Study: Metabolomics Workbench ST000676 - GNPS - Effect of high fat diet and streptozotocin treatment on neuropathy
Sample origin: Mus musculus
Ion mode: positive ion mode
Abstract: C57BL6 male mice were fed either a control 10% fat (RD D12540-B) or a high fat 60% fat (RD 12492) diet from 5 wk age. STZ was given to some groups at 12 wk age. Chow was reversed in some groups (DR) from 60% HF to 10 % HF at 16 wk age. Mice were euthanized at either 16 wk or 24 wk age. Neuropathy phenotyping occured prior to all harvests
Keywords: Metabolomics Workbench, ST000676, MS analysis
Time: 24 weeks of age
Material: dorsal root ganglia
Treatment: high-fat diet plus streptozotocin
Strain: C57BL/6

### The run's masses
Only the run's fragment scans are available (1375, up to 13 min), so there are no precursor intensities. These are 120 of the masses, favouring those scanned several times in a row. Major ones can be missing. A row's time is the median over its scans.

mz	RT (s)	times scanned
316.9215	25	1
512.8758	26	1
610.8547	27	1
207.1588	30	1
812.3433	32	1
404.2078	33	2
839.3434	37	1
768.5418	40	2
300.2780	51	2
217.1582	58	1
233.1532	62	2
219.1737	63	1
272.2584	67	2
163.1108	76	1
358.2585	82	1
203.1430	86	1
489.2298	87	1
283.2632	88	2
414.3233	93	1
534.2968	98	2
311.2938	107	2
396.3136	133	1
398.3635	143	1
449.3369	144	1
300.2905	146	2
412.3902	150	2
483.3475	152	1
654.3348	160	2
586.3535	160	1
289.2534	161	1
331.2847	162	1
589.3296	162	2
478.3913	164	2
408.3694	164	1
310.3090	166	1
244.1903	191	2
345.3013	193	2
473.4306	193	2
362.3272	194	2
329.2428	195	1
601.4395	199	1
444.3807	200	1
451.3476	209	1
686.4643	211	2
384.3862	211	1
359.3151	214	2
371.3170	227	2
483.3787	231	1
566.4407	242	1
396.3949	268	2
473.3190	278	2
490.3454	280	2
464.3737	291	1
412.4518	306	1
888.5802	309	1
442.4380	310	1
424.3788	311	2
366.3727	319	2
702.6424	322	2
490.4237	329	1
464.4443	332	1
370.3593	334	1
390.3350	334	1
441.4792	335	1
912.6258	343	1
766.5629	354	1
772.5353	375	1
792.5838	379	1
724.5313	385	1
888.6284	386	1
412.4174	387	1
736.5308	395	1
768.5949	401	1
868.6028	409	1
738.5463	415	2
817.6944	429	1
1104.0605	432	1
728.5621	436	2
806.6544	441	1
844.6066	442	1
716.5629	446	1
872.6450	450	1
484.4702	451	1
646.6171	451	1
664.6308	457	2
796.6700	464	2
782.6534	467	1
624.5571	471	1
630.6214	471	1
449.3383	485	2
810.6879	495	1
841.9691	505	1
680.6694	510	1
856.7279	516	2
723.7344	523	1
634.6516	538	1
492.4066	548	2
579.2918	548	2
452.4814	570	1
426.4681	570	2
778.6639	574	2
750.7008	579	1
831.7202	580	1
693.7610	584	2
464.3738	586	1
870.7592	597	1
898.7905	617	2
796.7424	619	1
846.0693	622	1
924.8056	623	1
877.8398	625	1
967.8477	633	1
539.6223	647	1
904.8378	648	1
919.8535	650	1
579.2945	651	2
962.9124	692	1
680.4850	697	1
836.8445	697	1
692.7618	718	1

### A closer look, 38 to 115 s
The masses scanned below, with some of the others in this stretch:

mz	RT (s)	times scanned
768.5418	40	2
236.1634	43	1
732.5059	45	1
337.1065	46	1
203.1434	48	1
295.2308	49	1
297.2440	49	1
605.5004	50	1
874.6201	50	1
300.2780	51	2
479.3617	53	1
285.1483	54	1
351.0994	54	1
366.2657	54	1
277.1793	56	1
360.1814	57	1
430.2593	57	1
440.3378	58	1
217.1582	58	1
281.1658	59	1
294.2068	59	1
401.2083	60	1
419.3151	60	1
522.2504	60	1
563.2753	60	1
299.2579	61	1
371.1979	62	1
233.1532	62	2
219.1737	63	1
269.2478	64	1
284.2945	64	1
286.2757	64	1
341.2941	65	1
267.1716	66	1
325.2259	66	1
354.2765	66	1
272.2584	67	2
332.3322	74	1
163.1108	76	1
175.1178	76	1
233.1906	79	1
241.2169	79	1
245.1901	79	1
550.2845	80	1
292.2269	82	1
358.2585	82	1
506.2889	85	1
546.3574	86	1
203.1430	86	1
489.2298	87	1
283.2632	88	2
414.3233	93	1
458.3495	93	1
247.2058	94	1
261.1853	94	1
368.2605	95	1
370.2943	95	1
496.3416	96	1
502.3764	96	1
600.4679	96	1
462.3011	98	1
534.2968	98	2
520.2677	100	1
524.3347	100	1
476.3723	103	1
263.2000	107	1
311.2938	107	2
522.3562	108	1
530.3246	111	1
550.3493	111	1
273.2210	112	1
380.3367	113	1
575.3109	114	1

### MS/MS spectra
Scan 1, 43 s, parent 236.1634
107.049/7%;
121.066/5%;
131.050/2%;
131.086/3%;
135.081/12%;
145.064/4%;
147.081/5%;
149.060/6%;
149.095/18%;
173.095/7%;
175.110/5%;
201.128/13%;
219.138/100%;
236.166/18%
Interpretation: The ion is C14H22NO2+. (p = 0.92).
Fragment ions: m/z 236.166 C14H22NO2+ precursor; m/z 219.138 C14H19O2+ (loss of NH3); m/z 201.128 C14H17O+ (loss of H2O + NH3); m/z 149.095 C10H13O+ (loss of C4H9NO); m/z 149.060 C9H9O2+ (loss of C5H13N); m/z 147.081 C10H11O+ (loss of C4H11NO); m/z 135.081 C9H11O+; m/z 107.049 C7H7O+

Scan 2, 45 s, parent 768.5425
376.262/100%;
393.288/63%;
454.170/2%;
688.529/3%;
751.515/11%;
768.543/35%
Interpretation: Best ion formula, uncertain: C42H70N7O6+. This ion alone may not settle the call. (p = 0.66).
Fragment ions: m/z 768.543 C42H70N7O6+ precursor; m/z 751.515 C42H67N6O6+ (loss of NH3)

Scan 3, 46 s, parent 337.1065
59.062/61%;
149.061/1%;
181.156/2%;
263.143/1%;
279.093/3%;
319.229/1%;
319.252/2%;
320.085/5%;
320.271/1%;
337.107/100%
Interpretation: The ion is C18H18NaO5+. This ion alone may not settle the call.

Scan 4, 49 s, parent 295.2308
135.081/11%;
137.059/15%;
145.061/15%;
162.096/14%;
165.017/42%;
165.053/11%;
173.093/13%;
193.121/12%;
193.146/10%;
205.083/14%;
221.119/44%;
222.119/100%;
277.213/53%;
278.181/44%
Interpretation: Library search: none. Formula: undetermined.

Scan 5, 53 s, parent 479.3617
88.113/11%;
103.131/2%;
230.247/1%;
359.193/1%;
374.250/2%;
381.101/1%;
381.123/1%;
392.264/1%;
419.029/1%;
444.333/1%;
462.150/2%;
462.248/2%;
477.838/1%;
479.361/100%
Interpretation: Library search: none. Tentative formulas, best first: C31H47N2O2+, score 0.18. Small ions: 88.113 C5H14N+.

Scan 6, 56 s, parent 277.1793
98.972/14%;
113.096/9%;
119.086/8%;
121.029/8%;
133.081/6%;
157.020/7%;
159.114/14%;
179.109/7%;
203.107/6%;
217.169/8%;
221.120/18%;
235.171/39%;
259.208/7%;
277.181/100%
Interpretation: Best ion formula, uncertain: C17H25O3+. This scan alone may not settle the call.

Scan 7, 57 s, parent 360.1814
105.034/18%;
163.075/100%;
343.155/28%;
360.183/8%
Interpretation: [M+NH4]+ of C20H22O5; a weak lead is Di(propylene glycol) dibenzoate, CC(COCC(C)OC(=O)c1ccccc1)OC(=O)c1ccccc1 or something close to it. (p = 0.58).
Fragment ions: m/z 360.183 C20H26NO5+ precursor; m/z 343.155 C20H23O5+ (loss of NH3); m/z 163.075 C10H11O2+; m/z 105.034 C7H5O+
Ranked candidates for C20H22O5 [M+NH4]+: Di(propylene glycol) dibenzoate, CC(COCC(C)OC(=O)c1ccccc1)OC(=O)c1ccccc1, p=0.40; 3-(3-benzoyloxypropoxy)propyl benzoate, O=C(OCCCOCCCOC(=O)c1ccccc1)c1ccccc1, p=0.08; 2-(2-benzoyloxypropoxy)propyl benzoate, CC(COC(=O)c1ccccc1)OCC(C)OC(=O)c1ccccc1, p=0.04; 2-(1-benzoyloxypropan-2-yloxy)propyl benzoate, CC(COC(=O)c1ccccc1)OC(C)COC(=O)c1ccccc1, p=0.03; other, p=0.45

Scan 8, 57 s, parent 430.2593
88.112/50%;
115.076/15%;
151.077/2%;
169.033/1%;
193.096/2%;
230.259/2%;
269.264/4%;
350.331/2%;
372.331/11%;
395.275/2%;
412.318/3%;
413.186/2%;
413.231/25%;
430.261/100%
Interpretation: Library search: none. Tentative formulas, best first: C20H36N3O7+, score 0.16. Precursor loses NH3 to 413.231. Small ions: 88.112 C5H14N+.

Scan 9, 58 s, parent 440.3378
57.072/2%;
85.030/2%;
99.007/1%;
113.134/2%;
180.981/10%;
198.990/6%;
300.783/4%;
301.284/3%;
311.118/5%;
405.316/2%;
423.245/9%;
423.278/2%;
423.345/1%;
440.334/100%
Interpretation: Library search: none. Formula: undetermined. Small ions: 113.134 C8H17+.

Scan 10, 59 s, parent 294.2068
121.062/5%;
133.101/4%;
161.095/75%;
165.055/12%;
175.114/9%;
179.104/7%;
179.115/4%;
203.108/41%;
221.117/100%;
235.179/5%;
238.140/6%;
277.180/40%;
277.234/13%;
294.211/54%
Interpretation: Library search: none. Tentative formulas, best first: C17H28NO3+, score 0.75. Under C17H28NO3+: fragments: 277.180 C17H25O3+, 221.117 C13H17O3+, 165.055 C9H9O3+, 161.095 C11H13O+, 133.101 C10H13+. Precursor loses NH3 to 277.180.

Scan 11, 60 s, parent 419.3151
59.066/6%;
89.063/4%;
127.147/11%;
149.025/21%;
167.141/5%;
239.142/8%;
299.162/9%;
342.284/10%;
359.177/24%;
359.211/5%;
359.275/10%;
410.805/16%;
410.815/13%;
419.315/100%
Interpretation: The ion is C26H43O4+. This scan alone may not settle the call.

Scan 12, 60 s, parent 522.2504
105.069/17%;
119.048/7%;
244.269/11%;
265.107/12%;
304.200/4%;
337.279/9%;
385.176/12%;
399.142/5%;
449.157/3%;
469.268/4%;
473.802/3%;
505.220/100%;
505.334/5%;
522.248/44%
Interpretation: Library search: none. Tentative formulas, best first: C22H40N3O9S+, score 0.30. Precursor loses NH3 to 505.220.

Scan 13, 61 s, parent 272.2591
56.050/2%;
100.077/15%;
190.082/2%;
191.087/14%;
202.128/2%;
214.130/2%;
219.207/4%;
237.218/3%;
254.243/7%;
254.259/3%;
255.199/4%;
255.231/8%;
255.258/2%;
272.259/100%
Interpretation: The ion is C16H34NO2+.

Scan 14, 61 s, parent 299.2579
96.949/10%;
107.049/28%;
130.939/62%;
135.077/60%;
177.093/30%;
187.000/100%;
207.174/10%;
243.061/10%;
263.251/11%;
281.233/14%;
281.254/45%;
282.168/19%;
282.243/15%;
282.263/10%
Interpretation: The ion is C18H35O3+. This scan alone may not settle the call.

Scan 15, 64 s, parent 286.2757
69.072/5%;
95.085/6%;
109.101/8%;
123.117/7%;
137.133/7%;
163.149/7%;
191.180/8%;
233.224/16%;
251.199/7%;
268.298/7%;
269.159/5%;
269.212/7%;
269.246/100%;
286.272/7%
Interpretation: The ion is C17H36NO2+. (p = 1.00).
Fragment ions: m/z 286.272 C17H36NO2+ precursor; m/z 269.246 C17H33O2+ (loss of NH3); m/z 191.180 C14H23+; m/z 137.133 C10H17+; m/z 123.117 C9H15+; m/z 109.101 C8H13+; m/z 95.085 C7H11+

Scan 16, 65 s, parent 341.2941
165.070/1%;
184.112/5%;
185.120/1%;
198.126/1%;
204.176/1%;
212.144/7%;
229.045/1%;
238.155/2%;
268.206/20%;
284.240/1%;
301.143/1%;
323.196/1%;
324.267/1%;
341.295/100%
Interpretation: C23H37N2+; most likely C23H36N2 as [M+H]+. No structure assigned. (p = 0.94).
Fragment ions: m/z 341.295 C23H37N2+ precursor; m/z 324.267 C23H34N+ (loss of NH3); m/z 268.206 C19H26N+ (loss of C4H11N); m/z 212.144 C15H18N+; m/z 204.176 C14H22N+; m/z 198.126 C14H16N+; m/z 184.112 C13H14N+; m/z 165.070 C13H9+
Ranked candidates for C23H36N2 [M+H]+: CC1(C)CC=C(c2cc(C3CC(C)(C)NC(C)(C)C3)ccc2N)CC1, p=0.06; CCCCN=C1C(Nc2c(C(C)C)cccc2C(C)C)=C(C)CC1C, p=0.04; other, p=0.90

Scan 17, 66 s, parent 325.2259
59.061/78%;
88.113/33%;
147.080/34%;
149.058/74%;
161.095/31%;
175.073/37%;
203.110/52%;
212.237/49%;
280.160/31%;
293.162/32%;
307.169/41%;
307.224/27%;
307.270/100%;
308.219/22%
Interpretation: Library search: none. Formula: undetermined. Small ions: 88.113 C5H14N+, 59.061 C2H7N2+.

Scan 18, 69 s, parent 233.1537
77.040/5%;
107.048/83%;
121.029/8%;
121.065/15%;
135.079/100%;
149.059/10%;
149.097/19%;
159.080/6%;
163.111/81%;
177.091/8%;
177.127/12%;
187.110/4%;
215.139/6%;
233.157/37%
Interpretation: Best ion formula, uncertain: C15H21O2+. This scan alone may not settle the call. (p = 0.71).
Fragment ions: m/z 177.127 C12H17O+ (loss of C3H4O); m/z 177.091 C11H13O2+ (loss of C4H8); m/z 163.111 C11H15O+ (loss of C4H6O); m/z 159.080 C11H11O+ (loss of C4H10O); m/z 149.097 C10H13O+ (loss of C5H8O); m/z 149.059 C9H9O2+ (loss of C6H12); m/z 121.065 C8H9O+; m/z 121.029 C7H5O2+; m/z 107.048 C7H7O+

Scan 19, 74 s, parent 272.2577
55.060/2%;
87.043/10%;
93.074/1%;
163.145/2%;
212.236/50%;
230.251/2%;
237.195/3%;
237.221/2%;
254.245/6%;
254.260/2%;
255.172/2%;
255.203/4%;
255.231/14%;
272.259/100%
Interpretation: Best ion formula, uncertain: C16H34NO2+. This scan alone may not settle the call. (p = 0.70).
Fragment ions: m/z 272.259 C16H34NO2+ precursor; m/z 255.231 C16H31O2+ (loss of NH3); m/z 237.221 C16H29O+ (loss of H2O + NH3); m/z 212.236 C14H30N+ (loss of C2H4O2); m/z 87.043 C4H7O2+

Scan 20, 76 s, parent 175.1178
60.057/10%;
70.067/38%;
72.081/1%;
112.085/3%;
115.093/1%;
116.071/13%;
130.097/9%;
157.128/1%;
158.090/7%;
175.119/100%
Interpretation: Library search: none. Formula: undetermined. Precursor loses NH3 to 158.090. Small ions: 116.071 C5H10NO2+.

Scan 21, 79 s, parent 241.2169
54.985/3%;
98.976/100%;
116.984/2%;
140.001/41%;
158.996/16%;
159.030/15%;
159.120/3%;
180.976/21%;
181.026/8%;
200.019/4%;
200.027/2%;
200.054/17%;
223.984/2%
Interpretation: Best ion formula, uncertain: C15H29O2+. This ion alone may not settle the call. Some main peaks are unassigned, so the spectrum may be mixed.

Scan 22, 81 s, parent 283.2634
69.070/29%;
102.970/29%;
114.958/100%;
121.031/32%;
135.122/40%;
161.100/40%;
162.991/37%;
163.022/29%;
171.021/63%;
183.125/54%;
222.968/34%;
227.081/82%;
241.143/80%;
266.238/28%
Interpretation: Best ion formula, uncertain: C18H35O2+. This scan alone may not settle the call.

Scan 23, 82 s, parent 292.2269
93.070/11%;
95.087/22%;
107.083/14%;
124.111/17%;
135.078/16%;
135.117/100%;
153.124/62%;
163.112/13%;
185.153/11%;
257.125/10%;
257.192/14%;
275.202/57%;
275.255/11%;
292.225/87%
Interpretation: The ion is C18H30NO2+. (p = 1.00).
Fragment ions: m/z 292.225 C18H30NO2+ precursor; m/z 275.202 C18H27O2+ (loss of NH3); m/z 185.153 C11H21O2+; m/z 163.112 C11H15O+; m/z 135.117 C10H15+; m/z 124.111 C8H14N+; m/z 95.087 C7H11+; m/z 93.070 C7H9+

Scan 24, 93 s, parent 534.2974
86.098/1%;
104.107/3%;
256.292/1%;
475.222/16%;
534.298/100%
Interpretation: C24H50KNO7P+; most likely C24H50NO7P as [M+K]+. No structure assigned. (p = 0.83).
Fragment ions: m/z 534.298 C24H50KNO7P+ precursor; m/z 475.222 C21H41KO7P+ (loss of C3H9N); m/z 104.107 C5H14NO+

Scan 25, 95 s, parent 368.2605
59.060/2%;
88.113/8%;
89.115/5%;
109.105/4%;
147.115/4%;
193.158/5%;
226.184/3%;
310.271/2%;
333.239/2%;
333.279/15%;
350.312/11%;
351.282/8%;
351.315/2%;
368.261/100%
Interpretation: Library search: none. Formula: undetermined. Small ions: 88.113 C5H14N+, 59.060 C2H7N2+.

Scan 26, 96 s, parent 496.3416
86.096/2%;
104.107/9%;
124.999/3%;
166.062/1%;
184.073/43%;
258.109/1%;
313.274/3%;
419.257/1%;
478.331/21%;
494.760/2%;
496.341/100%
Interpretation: Comes out with scan 24, and the two masses fit one molecule, C24H50NO7P, as [M+K]+ there and [M+H]+ here. Level 3: LPC 16:0 | C24H50NO7P | [M+H]+.
Fragment ions: m/z 496.341 C24H51NO7P+ precursor; m/z 478.331 C24H49NO6P+ (loss of H2O); m/z 313.274 C19H37O3+; m/z 184.073 C5H15NO4P+; m/z 124.999 C2H6O4P+; m/z 104.107 C5H14NO+

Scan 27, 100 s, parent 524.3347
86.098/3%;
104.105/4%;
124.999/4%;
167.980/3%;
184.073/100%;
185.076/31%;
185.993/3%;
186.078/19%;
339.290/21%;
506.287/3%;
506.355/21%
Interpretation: C25H51NO8P+; most likely C25H50NO8P as [M+H]+. No structure assigned. (p = 0.96).
Fragment ions: m/z 339.290 C21H39O3+; m/z 184.073 C5H15NO4P+

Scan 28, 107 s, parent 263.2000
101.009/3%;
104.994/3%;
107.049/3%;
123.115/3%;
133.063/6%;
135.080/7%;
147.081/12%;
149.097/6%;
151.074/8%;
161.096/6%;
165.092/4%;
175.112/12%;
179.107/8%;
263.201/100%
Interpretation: C17H27O2+; most likely C17H26O2 as [M+H]+. No structure assigned. (p = 0.97).
Fragment ions: m/z 263.201 C17H27O2+ precursor; m/z 179.107 C11H15O2+ (loss of C6H12); m/z 175.112 C12H15O+ (loss of C5H12O); m/z 165.092 C10H13O2+ (loss of C7H14); m/z 161.096 C11H13O+; m/z 151.074 C9H11O2+; m/z 149.097 C10H13O+; m/z 147.081 C10H11O+; m/z 135.080 C9H11O+; m/z 107.049 C7H7O+

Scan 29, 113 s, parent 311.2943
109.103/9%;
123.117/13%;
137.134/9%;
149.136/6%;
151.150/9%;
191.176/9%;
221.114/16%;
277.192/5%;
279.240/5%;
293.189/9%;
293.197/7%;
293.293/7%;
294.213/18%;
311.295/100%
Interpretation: Best ion formula, uncertain: C20H39O2+. This scan alone may not settle the call.

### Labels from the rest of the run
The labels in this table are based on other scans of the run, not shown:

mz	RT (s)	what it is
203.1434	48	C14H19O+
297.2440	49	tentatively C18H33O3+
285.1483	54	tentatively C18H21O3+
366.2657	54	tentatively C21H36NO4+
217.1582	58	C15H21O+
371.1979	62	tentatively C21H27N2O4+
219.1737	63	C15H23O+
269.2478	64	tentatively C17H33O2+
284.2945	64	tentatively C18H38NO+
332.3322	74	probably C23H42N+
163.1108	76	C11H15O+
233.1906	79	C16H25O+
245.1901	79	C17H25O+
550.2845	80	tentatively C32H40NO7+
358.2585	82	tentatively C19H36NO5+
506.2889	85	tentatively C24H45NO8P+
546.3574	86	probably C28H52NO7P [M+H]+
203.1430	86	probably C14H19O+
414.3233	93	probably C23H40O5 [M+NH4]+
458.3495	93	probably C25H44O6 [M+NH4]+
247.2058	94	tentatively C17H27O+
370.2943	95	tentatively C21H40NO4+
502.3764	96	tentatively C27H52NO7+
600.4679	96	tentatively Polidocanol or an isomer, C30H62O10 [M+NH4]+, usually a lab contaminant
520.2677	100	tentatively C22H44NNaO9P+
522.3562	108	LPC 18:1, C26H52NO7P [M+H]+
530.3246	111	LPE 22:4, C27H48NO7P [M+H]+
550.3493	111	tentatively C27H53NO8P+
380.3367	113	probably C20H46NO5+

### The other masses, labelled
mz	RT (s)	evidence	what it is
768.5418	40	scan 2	tentatively C42H70N7O6+
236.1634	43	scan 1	C14H22NO2+
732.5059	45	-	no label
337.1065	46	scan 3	probably C18H18NaO5+
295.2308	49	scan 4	no label
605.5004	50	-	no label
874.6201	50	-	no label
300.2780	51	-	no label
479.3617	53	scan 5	no label
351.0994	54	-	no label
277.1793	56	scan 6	tentatively C17H25O3+
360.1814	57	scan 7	tentatively Di(propylene glycol) dibenzoate or an isomer, C20H22O5 [M+NH4]+, usually a lab contaminant
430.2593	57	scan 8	no label
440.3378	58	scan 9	no label
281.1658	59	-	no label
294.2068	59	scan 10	no label
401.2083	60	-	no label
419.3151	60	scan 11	probably C26H43O4+
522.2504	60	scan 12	no label
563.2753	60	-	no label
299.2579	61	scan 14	probably C18H35O3+
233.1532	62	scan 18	tentatively C15H21O2+
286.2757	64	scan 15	C17H36NO2+
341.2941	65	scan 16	probably C23H36N2 [M+H]+
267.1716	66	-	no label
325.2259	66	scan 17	no label
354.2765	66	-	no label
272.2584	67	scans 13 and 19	probably C16H34NO2+
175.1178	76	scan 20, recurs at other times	no label (perhaps background, or a peak's tail)
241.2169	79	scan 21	tentatively C15H29O2+ (the spectrum may be mixed)
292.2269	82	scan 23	C18H30NO2+
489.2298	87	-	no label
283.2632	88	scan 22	tentatively C18H35O2+
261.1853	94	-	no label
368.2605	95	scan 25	no label
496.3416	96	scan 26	LPC 16:0, C24H50NO7P [M+H]+
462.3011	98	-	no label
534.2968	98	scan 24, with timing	probably [M+K]+ of the molecule that gives 496.3416 (LPC 16:0)
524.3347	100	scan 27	probably C25H50NO8P [M+H]+
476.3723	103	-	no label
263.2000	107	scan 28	probably C17H26O2 [M+H]+
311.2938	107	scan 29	tentatively C20H39O2+
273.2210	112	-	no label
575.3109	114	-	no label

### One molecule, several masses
- At 96 s, 2 masses probably come from one molecule, LPC 16:0 (C24H50NO7P): 496.3416 [M+H]+ and 534.2968 [M+K]+.